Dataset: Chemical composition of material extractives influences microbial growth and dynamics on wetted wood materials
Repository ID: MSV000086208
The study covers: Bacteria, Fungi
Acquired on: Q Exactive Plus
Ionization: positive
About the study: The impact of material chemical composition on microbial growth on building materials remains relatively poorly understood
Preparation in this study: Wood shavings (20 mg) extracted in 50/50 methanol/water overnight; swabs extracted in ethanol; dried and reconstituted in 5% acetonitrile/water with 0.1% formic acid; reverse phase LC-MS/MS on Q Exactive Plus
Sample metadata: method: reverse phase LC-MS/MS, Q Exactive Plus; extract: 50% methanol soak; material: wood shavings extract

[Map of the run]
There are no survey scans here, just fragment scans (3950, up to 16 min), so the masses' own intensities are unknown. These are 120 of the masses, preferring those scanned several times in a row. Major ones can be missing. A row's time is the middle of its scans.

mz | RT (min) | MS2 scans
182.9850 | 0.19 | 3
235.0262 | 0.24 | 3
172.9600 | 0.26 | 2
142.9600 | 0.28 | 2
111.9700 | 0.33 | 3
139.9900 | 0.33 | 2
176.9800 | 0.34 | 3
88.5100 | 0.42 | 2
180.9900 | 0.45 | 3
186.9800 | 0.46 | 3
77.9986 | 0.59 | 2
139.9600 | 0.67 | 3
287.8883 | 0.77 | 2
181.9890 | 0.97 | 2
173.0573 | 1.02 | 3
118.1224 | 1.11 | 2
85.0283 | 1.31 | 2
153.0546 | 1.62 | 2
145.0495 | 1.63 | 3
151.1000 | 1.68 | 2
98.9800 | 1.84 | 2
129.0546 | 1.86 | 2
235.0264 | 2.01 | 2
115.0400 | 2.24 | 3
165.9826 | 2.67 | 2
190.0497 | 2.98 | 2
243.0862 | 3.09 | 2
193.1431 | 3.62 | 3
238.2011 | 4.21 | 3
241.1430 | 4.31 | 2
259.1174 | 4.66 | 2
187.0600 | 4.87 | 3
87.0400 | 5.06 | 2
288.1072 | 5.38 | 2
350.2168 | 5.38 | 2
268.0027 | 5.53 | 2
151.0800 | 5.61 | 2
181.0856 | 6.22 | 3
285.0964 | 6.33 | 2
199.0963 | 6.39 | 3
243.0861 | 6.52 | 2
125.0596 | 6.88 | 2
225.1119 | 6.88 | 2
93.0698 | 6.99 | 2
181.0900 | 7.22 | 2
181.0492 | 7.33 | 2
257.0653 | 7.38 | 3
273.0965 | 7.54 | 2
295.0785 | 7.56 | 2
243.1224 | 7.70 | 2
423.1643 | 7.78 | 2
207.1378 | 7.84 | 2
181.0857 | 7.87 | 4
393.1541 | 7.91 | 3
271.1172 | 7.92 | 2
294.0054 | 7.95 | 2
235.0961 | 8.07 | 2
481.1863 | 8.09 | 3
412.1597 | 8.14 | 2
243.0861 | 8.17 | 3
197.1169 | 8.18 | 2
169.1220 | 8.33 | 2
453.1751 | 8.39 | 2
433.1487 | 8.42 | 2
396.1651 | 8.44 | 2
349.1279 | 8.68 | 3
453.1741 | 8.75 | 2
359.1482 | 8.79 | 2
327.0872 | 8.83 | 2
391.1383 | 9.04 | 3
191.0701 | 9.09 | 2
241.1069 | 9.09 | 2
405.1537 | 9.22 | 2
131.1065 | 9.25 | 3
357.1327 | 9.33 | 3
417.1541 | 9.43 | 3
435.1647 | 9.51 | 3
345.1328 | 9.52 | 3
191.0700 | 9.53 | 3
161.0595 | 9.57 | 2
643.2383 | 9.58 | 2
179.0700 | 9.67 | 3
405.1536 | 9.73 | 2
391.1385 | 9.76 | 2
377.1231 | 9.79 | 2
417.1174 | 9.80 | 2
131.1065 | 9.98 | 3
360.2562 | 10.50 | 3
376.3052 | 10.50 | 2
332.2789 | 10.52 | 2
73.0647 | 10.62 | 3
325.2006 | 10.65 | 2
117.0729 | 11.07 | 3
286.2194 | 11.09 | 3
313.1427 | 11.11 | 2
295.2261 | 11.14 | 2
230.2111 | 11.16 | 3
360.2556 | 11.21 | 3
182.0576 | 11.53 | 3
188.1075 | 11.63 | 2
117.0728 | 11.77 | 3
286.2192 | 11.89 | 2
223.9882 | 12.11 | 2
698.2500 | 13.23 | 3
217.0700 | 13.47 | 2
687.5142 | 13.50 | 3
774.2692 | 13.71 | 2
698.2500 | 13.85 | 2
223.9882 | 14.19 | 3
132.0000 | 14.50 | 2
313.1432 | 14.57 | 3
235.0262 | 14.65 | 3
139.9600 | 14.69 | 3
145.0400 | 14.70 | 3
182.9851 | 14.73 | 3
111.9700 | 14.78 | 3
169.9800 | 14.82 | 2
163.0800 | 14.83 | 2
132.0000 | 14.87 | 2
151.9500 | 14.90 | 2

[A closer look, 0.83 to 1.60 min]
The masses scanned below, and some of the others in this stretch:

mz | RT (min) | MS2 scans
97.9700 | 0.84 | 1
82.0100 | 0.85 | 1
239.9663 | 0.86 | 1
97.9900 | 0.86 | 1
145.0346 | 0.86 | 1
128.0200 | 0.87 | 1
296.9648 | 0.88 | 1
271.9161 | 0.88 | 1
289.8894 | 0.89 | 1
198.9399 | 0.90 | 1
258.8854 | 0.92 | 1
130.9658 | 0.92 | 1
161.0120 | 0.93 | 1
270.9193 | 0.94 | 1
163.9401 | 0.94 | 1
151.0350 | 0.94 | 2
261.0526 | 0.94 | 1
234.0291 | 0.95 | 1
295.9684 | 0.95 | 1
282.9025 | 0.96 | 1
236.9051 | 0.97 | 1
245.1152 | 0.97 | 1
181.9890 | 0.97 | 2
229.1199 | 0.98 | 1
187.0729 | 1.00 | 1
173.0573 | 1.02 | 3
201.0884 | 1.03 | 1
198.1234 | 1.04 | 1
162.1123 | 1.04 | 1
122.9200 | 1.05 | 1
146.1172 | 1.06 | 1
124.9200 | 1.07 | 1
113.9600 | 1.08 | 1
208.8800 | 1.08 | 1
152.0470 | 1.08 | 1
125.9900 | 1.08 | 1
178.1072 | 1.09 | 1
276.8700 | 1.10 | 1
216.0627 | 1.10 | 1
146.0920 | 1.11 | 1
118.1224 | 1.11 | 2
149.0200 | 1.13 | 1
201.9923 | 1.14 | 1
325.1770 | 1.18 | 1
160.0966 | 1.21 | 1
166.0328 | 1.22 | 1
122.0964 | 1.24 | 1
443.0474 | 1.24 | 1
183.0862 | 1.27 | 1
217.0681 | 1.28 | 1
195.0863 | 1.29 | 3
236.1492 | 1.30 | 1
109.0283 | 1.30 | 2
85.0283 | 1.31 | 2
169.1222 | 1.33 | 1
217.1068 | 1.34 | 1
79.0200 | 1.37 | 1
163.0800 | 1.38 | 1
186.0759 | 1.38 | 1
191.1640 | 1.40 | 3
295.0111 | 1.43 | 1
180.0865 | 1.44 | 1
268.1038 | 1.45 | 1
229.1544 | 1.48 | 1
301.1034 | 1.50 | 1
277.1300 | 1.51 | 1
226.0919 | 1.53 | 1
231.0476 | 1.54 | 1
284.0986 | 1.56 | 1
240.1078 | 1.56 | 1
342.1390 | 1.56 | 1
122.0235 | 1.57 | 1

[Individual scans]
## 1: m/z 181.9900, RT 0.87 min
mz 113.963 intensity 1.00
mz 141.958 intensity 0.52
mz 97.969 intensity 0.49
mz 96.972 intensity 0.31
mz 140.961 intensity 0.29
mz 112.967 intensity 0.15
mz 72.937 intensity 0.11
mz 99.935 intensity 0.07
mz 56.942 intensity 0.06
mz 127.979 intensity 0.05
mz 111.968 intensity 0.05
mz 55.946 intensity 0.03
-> Reads as inorganic or metal-containing ion.

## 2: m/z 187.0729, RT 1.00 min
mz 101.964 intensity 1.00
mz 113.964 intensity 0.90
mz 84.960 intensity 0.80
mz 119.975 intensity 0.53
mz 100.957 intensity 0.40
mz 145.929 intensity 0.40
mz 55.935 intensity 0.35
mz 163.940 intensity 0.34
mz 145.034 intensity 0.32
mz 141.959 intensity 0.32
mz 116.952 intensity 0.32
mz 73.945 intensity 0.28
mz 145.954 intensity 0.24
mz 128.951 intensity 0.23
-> No confident match or formula.

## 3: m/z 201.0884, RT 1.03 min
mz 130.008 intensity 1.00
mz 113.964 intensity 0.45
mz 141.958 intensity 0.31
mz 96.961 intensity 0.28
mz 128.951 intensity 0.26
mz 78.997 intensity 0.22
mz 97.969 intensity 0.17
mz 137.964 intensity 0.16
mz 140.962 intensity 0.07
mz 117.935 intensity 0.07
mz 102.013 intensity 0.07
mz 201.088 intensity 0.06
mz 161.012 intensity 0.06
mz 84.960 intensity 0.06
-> Ion formula probably C11H14NaO2+. This ion alone may not settle the call. Some main peaks are unassigned, so the spectrum may be mixed.

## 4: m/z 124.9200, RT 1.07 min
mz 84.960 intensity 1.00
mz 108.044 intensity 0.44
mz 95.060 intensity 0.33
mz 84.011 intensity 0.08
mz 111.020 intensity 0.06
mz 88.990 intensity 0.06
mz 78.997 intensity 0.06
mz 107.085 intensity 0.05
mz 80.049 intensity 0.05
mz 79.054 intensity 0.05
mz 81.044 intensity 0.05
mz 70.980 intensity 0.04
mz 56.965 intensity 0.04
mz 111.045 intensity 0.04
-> Unknown.

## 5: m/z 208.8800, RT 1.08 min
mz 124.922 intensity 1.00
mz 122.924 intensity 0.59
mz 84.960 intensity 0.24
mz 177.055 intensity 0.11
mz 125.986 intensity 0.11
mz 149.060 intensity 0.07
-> Reads as inorganic or metal-containing ion.

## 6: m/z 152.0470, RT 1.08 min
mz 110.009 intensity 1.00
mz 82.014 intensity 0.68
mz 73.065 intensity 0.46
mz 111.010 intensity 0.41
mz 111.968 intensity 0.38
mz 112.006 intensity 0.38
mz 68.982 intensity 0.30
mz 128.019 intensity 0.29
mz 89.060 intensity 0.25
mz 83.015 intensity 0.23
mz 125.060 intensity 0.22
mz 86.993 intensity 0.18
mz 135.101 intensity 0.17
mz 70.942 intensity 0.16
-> Ion formula probably C6H11KNO+. This ion alone may not settle the call. Some main peaks are unassigned, so the spectrum may be mixed.

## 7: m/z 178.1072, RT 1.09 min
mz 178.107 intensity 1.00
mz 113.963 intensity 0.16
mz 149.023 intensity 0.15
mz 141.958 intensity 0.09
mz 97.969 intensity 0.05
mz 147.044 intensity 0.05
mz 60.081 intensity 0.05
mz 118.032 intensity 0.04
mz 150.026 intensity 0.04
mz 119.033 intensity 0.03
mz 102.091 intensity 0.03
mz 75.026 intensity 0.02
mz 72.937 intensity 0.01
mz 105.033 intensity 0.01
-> Likely formula C7H15NO4 ([M+H]+, ion C7H16NO4+).

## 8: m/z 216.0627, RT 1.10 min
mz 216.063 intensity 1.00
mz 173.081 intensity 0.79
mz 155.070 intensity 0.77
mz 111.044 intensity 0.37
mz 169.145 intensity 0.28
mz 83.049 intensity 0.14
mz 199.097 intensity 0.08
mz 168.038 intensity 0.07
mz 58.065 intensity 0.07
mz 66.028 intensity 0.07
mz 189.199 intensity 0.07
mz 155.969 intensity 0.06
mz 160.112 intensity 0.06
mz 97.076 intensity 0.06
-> Appears at about the same time as scan 7, and the two masses fit one molecule, C7H15NO4, as [M+H]+ there and [M+K]+ here. That would make the ion C7H15KNO4+.
Peak formulas, by exact mass:
58.065 C3H8N+ loss of C4H7KO4
83.049 C5H7O+
111.044 C6H7O2+
216.063 C7H15KNO4+ (precursor)

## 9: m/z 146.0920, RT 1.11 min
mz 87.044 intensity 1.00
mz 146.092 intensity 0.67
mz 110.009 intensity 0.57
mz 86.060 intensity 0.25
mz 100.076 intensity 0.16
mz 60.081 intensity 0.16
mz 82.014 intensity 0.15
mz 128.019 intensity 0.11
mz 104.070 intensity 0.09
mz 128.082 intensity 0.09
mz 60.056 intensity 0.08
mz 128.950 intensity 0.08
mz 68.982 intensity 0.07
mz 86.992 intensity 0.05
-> Likely formula C5H11N3O2 ([M+H]+, ion C5H12N3O2+).
Peak formulas, by exact mass:
60.081 C3H10N+ loss of C2H2N2O2
86.060 C4H8NO+ loss of CH4N2O
87.044 C4H7O2+ loss of CH5N3
104.070 C4H10NO2+ loss of CH2N2
128.082 C5H10N3O+ loss of H2O
146.092 C5H12N3O2+ (precursor)
Possible structures for C5H11N3O2 [M+H]+ (probability):
4-guanidinobutanoic acid, NC(N)=NCCCC(=O)O, p=0.47
4-(hydrazinylmethylideneamino)butanoic acid, NN=CNCCCC(=O)O, p=0.14
none of these, p=0.39

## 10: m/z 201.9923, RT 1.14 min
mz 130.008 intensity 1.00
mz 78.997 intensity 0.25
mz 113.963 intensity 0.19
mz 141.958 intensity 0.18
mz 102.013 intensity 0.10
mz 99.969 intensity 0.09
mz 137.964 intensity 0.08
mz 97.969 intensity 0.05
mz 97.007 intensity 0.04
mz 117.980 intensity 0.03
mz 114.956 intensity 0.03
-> Tentative formulas, best first: C5H4N3O4S+ 0.59. The first would be C5H3N3O4S as [M+H]+. If C5H4N3O4S+: fragments: 141.958 C4NO3S+, 130.008 C3H4N3OS+, 113.963 C3NO2S+, 97.969 C3NOS+.

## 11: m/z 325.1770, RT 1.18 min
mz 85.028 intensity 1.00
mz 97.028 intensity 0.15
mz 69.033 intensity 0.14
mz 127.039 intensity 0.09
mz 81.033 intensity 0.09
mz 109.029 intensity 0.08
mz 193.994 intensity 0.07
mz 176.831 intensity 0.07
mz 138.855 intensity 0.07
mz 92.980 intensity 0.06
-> Ion formula probably C16H25N2O5+.
Peak formulas, by exact mass:
69.033 C4H5O+
81.033 C5H5O+
85.028 C4H5O2+
97.028 C5H5O2+
109.029 C6H5O2+
127.039 C6H7O3+ loss of C10H18N2O2

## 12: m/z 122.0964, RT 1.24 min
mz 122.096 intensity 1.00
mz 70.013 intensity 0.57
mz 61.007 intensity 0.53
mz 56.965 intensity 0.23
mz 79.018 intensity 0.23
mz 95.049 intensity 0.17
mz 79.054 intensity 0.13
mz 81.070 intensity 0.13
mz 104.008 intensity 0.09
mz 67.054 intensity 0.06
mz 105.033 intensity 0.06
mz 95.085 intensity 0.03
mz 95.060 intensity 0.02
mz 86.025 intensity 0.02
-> Ion formula probably C8H12N+. The call may need more than this one scan.

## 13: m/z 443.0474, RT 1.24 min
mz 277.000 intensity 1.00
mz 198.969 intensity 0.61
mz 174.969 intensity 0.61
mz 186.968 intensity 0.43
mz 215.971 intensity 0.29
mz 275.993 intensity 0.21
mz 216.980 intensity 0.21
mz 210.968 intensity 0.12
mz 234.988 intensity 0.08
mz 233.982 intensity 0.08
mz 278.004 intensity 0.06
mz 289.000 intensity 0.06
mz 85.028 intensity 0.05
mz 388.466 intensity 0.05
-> Unknown.

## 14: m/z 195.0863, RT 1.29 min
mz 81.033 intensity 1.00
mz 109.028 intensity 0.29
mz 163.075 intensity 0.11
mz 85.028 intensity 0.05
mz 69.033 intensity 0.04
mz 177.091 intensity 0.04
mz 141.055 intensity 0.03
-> Formula C7H14O6, ion [M+H]+. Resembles Quebrachitol (COC1C(O)C(O)C(O)C(O)C1O) but not peak for peak; possibly an isomer.
Peak formulas, by exact mass:
69.033 C4H5O+
81.033 C5H5O+
85.028 C4H5O2+
109.028 C6H5O2+

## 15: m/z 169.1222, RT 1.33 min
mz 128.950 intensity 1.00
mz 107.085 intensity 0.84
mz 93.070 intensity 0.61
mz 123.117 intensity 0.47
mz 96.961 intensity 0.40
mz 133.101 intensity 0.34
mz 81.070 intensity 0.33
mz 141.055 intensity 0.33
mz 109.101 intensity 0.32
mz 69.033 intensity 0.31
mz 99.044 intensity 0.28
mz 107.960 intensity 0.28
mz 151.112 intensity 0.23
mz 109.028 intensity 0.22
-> Likely formula C10H16O2 ([M+H]+, ion C10H17O2+).
Peak formulas, by exact mass:
69.033 C4H5O+ loss of C6H12O
81.070 C6H9+ loss of C4H8O2
93.070 C7H9+ loss of C3H8O2
99.044 C5H7O2+ loss of C5H10
107.085 C8H11+ loss of C2H6O2
109.101 C8H13+ loss of C2H4O2
123.117 C9H15+ loss of CH2O2
133.101 C10H13+ loss of 2 H2O
151.112 C10H15O+ loss of H2O

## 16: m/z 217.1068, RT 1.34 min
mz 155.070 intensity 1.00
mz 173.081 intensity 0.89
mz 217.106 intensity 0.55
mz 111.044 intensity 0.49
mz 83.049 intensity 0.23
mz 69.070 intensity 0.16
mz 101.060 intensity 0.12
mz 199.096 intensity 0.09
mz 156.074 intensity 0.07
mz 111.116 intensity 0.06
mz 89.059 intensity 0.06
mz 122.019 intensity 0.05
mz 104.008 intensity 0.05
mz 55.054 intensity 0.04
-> Composition C10H17O5+; not identified further.
Peak formulas, by exact mass:
55.054 C4H7+ loss of C6H10O5
69.070 C5H9+ loss of C5H8O5
83.049 C5H7O+ loss of C5H10O4
89.059 C4H9O2+ loss of C6H8O3
101.060 C5H9O2+ loss of C5H8O3
111.044 C6H7O2+ loss of C4H10O3
111.116 C8H15+ loss of C2H2O5
155.070 C8H11O3+ loss of C2H6O2
173.081 C8H13O4+ loss of C2H4O
199.096 C10H15O4+ loss of H2O
217.106 C10H17O5+ (precursor)

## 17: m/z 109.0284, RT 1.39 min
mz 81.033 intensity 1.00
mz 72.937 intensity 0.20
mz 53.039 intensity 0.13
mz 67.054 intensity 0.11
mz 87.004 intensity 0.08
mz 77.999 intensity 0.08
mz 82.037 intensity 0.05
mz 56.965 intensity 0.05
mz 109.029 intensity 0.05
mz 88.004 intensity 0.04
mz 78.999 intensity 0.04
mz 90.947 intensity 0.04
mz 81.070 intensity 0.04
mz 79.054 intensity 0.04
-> Composition C6H5O2+; not identified further.
Peak formulas, by exact mass:
53.039 C4H5+ loss of C2O2
81.033 C5H5O+ loss of CO
109.029 C6H5O2+ (precursor)
Possible structures (probability):
5-Hydroxymethyl-2-furancarboxaldehyde, O=Cc1ccc(CO)o1 as [M+H-H2O]+, p=0.09
pyrylium-3-carbaldehyde, O=Cc1ccc[o+]c1 as [M]+, p=0.04
1,4-benzoquinone, O=C1C=CC(=O)C=C1 as [M+H]+, p=0.04
4-oxohexa-2,5-dienoic acid, C=CC(=O)C=CC(=O)O as [M+H-H2O]+, p=0.04
none of these, p=0.79

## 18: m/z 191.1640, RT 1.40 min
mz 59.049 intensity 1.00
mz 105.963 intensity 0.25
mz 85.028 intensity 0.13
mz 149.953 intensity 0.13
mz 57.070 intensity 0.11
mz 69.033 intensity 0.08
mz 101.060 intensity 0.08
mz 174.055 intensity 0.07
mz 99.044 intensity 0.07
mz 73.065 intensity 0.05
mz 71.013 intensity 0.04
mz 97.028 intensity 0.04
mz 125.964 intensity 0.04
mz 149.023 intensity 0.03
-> Likely formula C10H22O3 ([M+H]+, ion C10H23O3+).
Peak formulas, by exact mass:
57.070 C4H9+ loss of C6H14O3
59.049 C3H7O+ loss of C7H16O2
69.033 C4H5O+
73.065 C4H9O+ loss of C6H14O2
101.060 C5H9O2+
Possible structures for C10H22O3 [M+H]+ (probability):
1-(1-butoxypropan-2-yloxy)propan-2-ol, CCCCOCC(C)OCC(C)O, p=0.07
3-(3-butoxypropoxy)propan-1-ol, CCCCOCCCOCCCO (in silico), p=0.07
none of these, p=0.86

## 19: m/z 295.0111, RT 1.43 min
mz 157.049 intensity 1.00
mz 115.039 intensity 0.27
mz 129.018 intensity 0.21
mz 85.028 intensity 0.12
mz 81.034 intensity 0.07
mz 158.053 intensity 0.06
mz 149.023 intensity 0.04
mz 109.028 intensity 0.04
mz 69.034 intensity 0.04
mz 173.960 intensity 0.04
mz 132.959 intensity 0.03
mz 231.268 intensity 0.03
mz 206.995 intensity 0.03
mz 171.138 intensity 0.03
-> Tentative formulas, best first: C9H11O9S+ 0.28. Fragments with one fitting formula: 115.039 C5H7O3+, 85.028 C4H5O2+.

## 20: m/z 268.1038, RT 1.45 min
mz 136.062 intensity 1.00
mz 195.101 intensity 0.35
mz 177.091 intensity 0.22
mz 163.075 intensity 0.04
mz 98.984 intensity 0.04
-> Tentatively Adenosine, Nc1ncnc2c1ncn2C1OC(CO)C(O)C1O or a related isomer (C10H13N5O4, [M+H]+).
Peak formulas, by exact mass:
136.062 C5H6N5+ loss of C5H8O4
Possible structures for C10H13N5O4 [M+H]+ (probability):
Adenosine, Nc1ncnc2c1ncn2C1OC(CO)C(O)C1O, p=0.30
none of these, p=0.70

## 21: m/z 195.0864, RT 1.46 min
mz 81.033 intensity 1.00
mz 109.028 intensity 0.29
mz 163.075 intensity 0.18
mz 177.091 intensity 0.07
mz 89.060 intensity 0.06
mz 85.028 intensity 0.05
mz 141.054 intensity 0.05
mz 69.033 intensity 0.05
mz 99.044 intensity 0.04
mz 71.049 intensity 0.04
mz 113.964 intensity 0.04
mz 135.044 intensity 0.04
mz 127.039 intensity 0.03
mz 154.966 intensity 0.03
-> C7H14O6, [M+H]+: Quebrachitol or an isomer (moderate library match). COC1C(O)C(O)C(O)C(O)C1O.
Peak formulas, by exact mass:
69.033 C4H5O+
71.049 C4H7O+ loss of C3H8O5
81.033 C5H5O+
85.028 C4H5O2+
99.044 C5H7O2+
109.028 C6H5O2+
127.039 C6H7O3+

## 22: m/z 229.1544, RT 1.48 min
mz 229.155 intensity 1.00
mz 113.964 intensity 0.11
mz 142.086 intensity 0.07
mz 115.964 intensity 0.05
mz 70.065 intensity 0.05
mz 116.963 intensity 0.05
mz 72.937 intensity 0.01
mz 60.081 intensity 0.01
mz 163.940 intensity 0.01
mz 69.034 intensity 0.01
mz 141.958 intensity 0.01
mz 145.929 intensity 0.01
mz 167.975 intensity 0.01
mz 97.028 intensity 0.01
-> Composition C11H21N2O3+; not identified further. A better scan would help confirm this.

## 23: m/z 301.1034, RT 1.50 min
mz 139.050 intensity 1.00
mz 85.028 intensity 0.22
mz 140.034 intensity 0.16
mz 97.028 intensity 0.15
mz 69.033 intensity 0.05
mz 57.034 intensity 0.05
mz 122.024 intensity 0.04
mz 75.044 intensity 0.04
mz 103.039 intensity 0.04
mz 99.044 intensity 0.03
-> Likely formula C12H16N2O7 ([M+H]+, ion C12H17N2O7+).
Peak formulas, by exact mass:
57.034 C3H5O+
69.033 C4H5O+
75.044 C3H7O2+
85.028 C4H5O2+
97.028 C5H5O2+
122.024 C6H4NO2+ loss of C6H13NO5
139.050 C6H7N2O2+ loss of C6H10O5
140.034 C6H6NO3+ loss of C6H11NO4

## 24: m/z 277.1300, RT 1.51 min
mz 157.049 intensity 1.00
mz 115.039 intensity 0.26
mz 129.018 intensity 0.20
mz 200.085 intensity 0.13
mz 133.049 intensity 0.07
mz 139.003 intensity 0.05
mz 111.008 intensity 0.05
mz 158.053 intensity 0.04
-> [M+H]+, C12H20O7, CCOC(=O)CC(O)(CC(=O)OCC)C(=O)OCC, Triethyl citrate [level 2].
Peak formulas, by exact mass:
111.008 C5H3O3+
115.039 C5H7O3+ loss of C7H14O4
129.018 C5H5O4+ loss of C7H16O3
133.049 C5H9O4+ loss of C7H12O3
157.049 C7H9O4+ loss of C5H12O3

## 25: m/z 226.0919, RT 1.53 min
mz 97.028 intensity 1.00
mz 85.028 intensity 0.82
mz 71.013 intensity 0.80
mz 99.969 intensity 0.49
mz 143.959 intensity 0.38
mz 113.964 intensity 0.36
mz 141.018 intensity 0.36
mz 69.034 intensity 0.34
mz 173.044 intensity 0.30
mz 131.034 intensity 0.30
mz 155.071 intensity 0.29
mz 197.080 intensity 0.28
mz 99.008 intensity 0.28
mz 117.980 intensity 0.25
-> Likely formula C7H12O7 ([M+NH4]+, ion C7H16NO7+).
Peak formulas, by exact mass:
69.034 C4H5O+
71.013 C3H3O2+
85.028 C4H5O2+
97.028 C5H5O2+
99.008 C4H3O3+
131.034 C5H7O4+
141.018 C6H5O4+
173.044 C7H9O5+ loss of 2 H2O + NH3

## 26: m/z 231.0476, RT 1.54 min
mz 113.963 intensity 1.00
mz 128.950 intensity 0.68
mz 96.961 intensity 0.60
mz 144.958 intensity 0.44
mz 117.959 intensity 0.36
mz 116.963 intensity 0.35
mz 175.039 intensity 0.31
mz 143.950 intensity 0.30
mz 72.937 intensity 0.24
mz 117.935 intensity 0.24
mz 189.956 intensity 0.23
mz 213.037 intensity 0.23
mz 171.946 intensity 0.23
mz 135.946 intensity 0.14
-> Appears at about the same time as scan 25, and together they fit one molecule, C7H12O7, as [M+NH4]+ there and [M+Na]+ here. So this ion is probably C7H12NaO7+.

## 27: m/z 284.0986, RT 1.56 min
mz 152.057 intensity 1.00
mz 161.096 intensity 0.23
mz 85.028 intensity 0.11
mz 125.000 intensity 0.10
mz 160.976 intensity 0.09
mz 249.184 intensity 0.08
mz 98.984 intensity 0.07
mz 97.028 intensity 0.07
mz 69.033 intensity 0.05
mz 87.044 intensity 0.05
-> Likely formula C10H13N5O5 ([M+H]+, ion C10H14N5O5+). Class: Purine nucleosides.
Peak formulas, by exact mass:
69.033 C4H5O+
85.028 C4H5O2+ loss of C6H9N5O3
87.044 C4H7O2+ loss of C6H7N5O3
97.028 C5H5O2+ loss of C5H9N5O3
152.057 C5H6N5O+ loss of C5H8O4
Possible structures for C10H13N5O5 [M+H]+ (probability):
Crotonoside, Nc1nc(O)nc2c1ncn2C1OC(CO)C(O)C1O, p=0.14
Nc1[nH]c(=O)nc2c1ncn2C1(O)C(O)COC1CO, p=0.05
Guanosine, Nc1nc2c(ncn2C2OC(CO)C(O)C2O)c(=O)[nH]1, p=0.03
none of these, p=0.78

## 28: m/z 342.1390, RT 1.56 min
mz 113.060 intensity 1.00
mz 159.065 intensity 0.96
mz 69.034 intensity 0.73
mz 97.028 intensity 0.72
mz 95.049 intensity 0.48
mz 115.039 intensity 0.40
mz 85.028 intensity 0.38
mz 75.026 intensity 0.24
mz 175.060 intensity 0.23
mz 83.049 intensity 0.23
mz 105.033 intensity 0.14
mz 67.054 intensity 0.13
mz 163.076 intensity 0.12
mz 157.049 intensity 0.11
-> Likely formula C12H20O10 ([M+NH4]+, ion C12H24NO10+).
Peak formulas, by exact mass:
67.054 C5H7+
69.034 C4H5O+
83.049 C5H7O+
85.028 C4H5O2+
95.049 C6H7O+
97.028 C5H5O2+
105.033 C7H5O+
113.060 C6H9O2+
115.039 C5H7O3+
157.049 C7H9O4+
159.065 C7H11O4+ loss of C5H13NO6
163.076 C10H11O2+
175.060 C7H11O5+ loss of C5H13NO5

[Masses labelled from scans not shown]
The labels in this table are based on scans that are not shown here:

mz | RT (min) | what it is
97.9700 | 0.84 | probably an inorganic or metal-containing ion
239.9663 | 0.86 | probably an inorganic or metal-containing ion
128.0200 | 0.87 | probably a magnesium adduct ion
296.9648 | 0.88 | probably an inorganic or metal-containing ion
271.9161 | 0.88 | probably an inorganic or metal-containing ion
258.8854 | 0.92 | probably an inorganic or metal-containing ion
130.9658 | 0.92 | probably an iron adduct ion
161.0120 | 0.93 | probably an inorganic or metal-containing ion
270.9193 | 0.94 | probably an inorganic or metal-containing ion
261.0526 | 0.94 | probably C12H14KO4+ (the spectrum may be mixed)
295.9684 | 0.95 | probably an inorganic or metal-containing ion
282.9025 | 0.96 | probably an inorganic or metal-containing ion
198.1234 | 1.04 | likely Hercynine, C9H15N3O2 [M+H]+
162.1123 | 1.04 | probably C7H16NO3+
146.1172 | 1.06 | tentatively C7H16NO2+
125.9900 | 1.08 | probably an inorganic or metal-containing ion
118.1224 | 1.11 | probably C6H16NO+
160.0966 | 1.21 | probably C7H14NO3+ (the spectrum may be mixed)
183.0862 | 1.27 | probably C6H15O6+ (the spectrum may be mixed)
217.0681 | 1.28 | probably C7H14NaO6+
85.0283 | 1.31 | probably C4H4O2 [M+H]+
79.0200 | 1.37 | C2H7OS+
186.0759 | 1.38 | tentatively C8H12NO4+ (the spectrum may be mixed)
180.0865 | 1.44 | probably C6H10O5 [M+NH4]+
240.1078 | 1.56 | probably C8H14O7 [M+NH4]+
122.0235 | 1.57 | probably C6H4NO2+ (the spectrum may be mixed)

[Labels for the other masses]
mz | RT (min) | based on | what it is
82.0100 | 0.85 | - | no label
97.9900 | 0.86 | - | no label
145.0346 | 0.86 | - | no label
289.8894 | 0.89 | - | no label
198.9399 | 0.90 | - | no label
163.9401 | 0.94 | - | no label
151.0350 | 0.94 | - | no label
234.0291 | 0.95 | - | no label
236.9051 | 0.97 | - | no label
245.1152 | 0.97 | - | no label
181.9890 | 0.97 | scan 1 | probably an inorganic or metal-containing ion
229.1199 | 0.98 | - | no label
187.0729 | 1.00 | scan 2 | no label
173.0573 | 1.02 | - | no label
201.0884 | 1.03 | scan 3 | tentatively C11H14NaO2+ (the spectrum may be mixed)
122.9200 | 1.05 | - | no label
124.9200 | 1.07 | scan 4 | no label
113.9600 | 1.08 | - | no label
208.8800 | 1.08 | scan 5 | probably an inorganic or metal-containing ion
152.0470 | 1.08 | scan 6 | tentatively C6H11KNO+ (the spectrum may be mixed)
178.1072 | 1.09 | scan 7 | probably C7H15NO4 [M+H]+
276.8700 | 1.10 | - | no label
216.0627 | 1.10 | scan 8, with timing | probably [M+K]+ of the molecule that gives 178.1072 (C7H15NO4)
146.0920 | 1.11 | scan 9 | probably C5H11N3O2 [M+H]+
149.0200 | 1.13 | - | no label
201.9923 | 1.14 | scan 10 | no label
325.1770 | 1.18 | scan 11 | tentatively C16H25N2O5+
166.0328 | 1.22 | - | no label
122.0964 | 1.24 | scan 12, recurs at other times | tentatively C8H12N+ (perhaps background, or a peak's tail)
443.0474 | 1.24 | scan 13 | no label
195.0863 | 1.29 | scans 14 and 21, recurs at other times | tentatively Quebrachitol or an isomer, C7H14O6 [M+H]+ (perhaps background, or a peak's tail)
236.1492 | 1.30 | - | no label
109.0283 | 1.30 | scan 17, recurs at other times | C6H5O2+ (perhaps background, or a peak's tail)
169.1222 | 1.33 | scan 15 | probably C10H16O2 [M+H]+
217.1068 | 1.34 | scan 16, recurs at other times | C10H17O5+ (perhaps background, or a peak's tail)
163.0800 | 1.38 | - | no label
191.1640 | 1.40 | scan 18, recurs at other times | probably C10H22O3 [M+H]+ (perhaps background, or a peak's tail)
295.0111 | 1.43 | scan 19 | no label
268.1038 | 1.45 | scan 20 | tentatively Adenosine or an isomer, C10H13N5O4 [M+H]+
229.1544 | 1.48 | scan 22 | probably C11H21N2O3+
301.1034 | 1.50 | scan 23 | probably C12H16N2O7 [M+H]+
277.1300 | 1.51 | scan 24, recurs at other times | putatively Triethyl citrate, C12H20O7 [M+H]+, usually a lab contaminant (perhaps background, or a peak's tail)
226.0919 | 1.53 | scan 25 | probably C7H12O7 [M+NH4]+
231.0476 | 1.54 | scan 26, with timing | probably [M+Na]+ of the molecule that gives 226.0919 (C7H12O7)
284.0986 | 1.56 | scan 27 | probably C10H13N5O5 [M+H]+
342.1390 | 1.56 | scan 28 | probably C12H20O10 [M+NH4]+

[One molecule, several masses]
- At 1.09 min, 2 masses probably come from one molecule, C7H15NO4: 178.1072 [M+H]+ and 216.0627 [M+K]+.
- At 1.53 min, 2 masses probably come from one molecule, C7H12O7: 226.0919 [M+NH4]+ and 231.0476 [M+Na]+.